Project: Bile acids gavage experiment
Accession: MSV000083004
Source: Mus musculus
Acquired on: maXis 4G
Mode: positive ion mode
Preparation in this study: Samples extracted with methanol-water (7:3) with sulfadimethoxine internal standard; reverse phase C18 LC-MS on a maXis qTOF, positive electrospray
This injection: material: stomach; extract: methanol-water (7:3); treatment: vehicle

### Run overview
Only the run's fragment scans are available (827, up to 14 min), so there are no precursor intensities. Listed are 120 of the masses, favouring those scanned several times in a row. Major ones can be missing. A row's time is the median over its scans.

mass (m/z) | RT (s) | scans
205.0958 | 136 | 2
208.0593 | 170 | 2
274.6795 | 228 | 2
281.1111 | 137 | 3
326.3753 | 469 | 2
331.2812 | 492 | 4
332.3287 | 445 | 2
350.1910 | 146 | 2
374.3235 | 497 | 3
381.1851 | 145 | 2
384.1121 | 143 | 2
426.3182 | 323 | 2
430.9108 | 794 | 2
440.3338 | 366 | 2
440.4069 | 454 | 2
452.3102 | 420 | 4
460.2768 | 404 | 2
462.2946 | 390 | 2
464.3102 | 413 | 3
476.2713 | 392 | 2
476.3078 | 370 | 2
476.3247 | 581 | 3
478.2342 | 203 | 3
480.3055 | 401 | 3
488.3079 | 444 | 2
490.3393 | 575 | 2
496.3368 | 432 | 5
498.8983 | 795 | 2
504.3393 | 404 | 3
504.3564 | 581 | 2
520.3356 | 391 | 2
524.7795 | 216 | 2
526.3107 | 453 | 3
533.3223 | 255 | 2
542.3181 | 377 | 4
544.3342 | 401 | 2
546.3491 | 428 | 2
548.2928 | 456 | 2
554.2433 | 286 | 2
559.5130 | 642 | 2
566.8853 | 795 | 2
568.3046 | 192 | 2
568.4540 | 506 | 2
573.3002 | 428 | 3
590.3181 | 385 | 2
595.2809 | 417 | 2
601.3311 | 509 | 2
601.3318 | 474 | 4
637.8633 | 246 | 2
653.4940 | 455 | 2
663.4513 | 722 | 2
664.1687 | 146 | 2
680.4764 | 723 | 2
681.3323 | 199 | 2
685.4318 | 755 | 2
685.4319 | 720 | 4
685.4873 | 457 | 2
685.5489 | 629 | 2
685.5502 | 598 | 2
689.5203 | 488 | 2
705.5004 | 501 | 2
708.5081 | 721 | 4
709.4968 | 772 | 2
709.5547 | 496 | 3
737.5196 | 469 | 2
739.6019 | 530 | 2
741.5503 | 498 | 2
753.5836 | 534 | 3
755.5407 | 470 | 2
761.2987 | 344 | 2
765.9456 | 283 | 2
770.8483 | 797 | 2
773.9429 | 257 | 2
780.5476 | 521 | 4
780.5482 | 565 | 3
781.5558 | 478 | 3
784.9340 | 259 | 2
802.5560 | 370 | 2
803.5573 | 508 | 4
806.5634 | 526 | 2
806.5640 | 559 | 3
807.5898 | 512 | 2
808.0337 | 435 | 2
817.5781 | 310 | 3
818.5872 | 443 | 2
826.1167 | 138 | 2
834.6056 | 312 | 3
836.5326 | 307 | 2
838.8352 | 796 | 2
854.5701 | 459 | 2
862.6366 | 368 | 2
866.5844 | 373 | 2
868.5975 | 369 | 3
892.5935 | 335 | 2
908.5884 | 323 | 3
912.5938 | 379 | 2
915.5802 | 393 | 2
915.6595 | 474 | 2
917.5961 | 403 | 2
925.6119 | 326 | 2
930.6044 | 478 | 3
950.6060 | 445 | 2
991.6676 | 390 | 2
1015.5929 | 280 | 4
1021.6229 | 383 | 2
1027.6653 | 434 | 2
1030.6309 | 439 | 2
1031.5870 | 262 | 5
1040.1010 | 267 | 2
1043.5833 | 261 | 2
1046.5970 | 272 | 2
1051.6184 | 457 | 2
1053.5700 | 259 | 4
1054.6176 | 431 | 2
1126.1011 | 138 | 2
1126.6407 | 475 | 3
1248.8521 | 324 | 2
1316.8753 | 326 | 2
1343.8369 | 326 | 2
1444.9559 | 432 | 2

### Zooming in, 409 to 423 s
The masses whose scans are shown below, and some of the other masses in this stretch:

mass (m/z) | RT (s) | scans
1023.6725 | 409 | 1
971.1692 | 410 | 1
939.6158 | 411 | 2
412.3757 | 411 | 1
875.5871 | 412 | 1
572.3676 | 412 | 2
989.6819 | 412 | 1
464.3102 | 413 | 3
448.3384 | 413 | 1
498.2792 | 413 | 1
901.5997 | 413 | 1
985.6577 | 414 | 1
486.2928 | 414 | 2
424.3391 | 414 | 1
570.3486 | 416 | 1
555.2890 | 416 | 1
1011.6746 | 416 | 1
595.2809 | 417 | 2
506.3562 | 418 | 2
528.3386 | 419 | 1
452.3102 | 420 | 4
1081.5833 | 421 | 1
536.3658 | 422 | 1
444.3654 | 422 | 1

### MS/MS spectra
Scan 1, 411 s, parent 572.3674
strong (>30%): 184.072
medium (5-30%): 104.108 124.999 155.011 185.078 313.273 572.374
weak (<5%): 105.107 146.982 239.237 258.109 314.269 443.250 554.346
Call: Probably LPC 22:4, C30H54NO7P, as [M+H]+.
Fragment ions:
572.374 = C30H55NO7P+ precursor
313.273 = C19H37O3+
184.072 = C5H15NO4P+
155.011 = C3H8O5P+
124.999 = C2H6O4P+

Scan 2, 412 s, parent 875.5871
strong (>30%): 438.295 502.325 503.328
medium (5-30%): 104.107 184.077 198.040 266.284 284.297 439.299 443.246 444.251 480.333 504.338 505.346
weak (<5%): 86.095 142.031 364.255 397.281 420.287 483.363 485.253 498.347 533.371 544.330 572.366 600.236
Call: Best ion formula, uncertain: C42H89N2O12P2+. This ion alone may not settle the call.
Fragment ions:
505.346 = C25H49N2O8+
498.347 = C24H54NO5P2+
480.333 = C27H46NO6+
438.295 = C21H45NO6P+
266.284 = C18H36N+
198.040 = C8H8NO5+
104.107 = C5H14NO+

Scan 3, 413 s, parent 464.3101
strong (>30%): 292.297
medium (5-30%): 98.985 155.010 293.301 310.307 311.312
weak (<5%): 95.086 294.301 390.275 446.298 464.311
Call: Composition C23H47NO6P+; not identified further. A better scan would help confirm this.

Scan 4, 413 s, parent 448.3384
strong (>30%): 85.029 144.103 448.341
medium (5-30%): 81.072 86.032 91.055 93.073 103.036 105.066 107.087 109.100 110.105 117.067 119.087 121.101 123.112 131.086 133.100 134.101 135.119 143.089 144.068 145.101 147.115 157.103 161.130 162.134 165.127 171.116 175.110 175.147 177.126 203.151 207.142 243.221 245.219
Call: Composition C27H46NO4+; not identified further.

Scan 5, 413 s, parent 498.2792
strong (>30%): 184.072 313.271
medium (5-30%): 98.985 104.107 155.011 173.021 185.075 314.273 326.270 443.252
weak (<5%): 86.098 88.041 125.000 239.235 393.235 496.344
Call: A weak lead: LPS 16:0, C22H44NO9P, [M+H]+.
Fragment ions:
326.270 = C19H36NO3+
184.072 = C5H15NO4P+
173.021 = C3H10O6P+
155.011 = C3H8O5P+
125.000 = C2H6O4P+
104.107 = C5H14NO+
98.985 = H4O4P+

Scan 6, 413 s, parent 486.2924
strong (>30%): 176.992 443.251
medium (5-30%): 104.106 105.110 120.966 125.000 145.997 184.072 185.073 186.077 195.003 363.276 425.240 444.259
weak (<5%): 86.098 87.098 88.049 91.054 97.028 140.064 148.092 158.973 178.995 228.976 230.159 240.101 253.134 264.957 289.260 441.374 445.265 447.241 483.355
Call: Probably LPE O-18:2, C23H46NO6P, as [M+Na]+.
Fragment ions:
443.251 = C21H41NaO6P+ (C2H5N lost)
425.240 = C21H39NaO5P+ (C2H7NO lost)
195.003 = C3H9NaO6P+
176.992 = C3H7NaO5P+
145.997 = C2H6NNaO3P+
104.106 = C5H14NO+

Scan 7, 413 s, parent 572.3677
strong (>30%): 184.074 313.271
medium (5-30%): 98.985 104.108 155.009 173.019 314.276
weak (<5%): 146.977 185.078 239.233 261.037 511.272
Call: Composition C30H55NO7P+; not identified further. A better scan would help confirm this.

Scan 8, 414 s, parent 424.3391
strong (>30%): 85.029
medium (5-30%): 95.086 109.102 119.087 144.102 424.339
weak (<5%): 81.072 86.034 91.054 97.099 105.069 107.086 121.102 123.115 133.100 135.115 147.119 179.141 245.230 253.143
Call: Composition C25H46NO4+; not identified further. Class: Fatty Acyls.
Fragment ions:
424.339 = C25H46NO4+ precursor
144.102 = C7H14NO2+
109.102 = C8H13+
95.086 = C7H11+
85.029 = C4H5O2+

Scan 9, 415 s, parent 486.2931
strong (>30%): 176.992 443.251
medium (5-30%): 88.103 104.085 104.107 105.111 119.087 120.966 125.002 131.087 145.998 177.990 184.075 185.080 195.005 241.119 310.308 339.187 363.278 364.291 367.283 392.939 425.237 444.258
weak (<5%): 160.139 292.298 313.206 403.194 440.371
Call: A weak lead: LPE O-18:2, C23H46NO6P, [M+Na]+.
Fragment ions:
443.251 = C21H41NaO6P+ (C2H5N lost)
184.075 = C12H10NO+
177.990 = C4H5NO5P+
176.992 = C3H7NaO5P+
145.998 = C2H6NNaO3P+
104.107 = C5H14NO+

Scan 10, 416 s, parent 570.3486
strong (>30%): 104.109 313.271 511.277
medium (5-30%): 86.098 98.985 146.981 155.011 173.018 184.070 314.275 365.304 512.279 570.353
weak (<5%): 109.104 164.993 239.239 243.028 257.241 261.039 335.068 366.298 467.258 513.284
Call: A weak lead: LPC 20:2, C28H54NO7P, [M+Na]+.

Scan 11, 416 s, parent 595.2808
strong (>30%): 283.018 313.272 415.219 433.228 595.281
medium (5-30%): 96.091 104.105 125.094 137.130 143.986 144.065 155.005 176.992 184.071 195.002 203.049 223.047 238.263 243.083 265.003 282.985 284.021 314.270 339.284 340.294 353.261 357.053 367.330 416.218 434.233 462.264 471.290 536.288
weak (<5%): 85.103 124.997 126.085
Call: Probably LPI 16:0, C25H49O12P, as [M+Na]+.
Fragment ions:
595.281 = C25H49NaO12P+ precursor
471.290 = C23H44NaO8+
415.219 = C19H37NaO6P+
313.272 = C19H37O3+
283.018 = C6H13NaO9P+
243.083 = C9H16NaO6+
195.002 = C3H9NaO6P+
176.992 = C3H7NaO5P+
125.094 = C6H14NaO+

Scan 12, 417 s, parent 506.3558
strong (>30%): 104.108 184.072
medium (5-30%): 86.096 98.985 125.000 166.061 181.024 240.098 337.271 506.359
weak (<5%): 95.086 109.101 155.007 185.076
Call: A weak lead: LPC O-18:2, C26H52NO6P, [M+H]+.
Fragment ions:
506.359 = C26H53NO6P+ precursor
184.072 = C5H15NO4P+
125.000 = C2H6O4P+
104.108 = C5H14NO+
98.985 = H4O4P+
86.096 = C5H12N+

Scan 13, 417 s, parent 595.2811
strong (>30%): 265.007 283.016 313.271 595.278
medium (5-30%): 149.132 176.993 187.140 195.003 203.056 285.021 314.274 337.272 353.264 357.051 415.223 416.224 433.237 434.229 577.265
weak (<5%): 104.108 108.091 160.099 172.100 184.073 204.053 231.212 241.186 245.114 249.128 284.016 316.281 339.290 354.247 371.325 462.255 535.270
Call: Mass differences fit C6H12O6 to 415.223. Low-mass fragments fit 149.132 C11H17+. Formula: undetermined. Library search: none.

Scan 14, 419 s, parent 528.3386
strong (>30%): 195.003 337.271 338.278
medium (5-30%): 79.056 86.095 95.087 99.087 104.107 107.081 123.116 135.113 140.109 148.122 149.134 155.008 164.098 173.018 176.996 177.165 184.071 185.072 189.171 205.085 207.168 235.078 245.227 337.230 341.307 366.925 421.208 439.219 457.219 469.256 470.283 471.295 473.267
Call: Elutes with scan 12, and together they fit one molecule, C26H52NO6P, as [M+H]+ there and [M+Na]+ here. That would make the ion C26H52NNaO6P+.
Fragment ions:
337.271 = C19H38NaO3+
245.227 = C18H29+
205.085 = C12H13O3+
195.003 = C3H9NaO6P+
123.116 = C9H15+
104.107 = C5H14NO+

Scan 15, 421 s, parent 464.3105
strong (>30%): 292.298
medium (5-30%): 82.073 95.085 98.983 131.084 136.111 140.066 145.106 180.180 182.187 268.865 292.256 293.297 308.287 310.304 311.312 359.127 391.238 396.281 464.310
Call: Comes out with scan 6, and the two masses fit one molecule, C23H46NO6P, as [M+Na]+ there and [M+H]+ here. A weak lead: LPE O-18:2, C23H46NO6P, [M+H]+. A better scan would help confirm this.
Fragment ions:
464.310 = C23H47NO6P+ precursor
292.298 = C20H38N+
136.111 = C9H14N+
98.983 = H4O4P+
95.085 = C7H11+

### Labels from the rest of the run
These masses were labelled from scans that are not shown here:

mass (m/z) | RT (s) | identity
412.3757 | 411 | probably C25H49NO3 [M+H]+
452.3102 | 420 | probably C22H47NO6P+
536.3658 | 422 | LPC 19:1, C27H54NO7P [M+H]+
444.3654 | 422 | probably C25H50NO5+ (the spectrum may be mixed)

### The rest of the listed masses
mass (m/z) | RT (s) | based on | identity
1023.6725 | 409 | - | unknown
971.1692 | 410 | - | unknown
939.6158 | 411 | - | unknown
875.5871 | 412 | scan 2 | tentatively C42H89N2O12P2+
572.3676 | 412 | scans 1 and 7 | likely LPC 22:4, C30H54NO7P [M+H]+
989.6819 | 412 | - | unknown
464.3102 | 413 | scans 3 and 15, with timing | probably [M+H]+ of the molecule that gives 486.2928 (likely LPE O-18:2)
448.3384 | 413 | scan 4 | probably C27H46NO4+
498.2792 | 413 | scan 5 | tentatively LPS 16:0, C22H44NO9P [M+H]+
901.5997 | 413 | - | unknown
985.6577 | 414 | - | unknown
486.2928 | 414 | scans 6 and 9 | likely LPE O-18:2, C23H46NO6P [M+Na]+
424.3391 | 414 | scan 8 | C25H46NO4+
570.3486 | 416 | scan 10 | tentatively LPC 20:2, C28H54NO7P [M+Na]+
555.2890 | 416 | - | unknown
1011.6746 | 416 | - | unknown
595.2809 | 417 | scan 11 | likely LPI 16:0, C25H49O12P [M+Na]+
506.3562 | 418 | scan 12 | tentatively LPC O-18:2, C26H52NO6P [M+H]+
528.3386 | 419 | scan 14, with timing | probably [M+Na]+ of the molecule that gives 506.3562 (tentatively LPC O-18:2)
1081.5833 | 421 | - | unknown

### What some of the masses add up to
- At 414 s, 2 masses probably come from one molecule, likely LPE O-18:2 (C23H46NO6P): 486.2928 [M+Na]+ and 464.3102 [M+H]+.
- At 418 s, 2 masses probably come from one molecule, tentatively LPC O-18:2 (C26H52NO6P): 506.3562 [M+H]+ and 528.3386 [M+Na]+.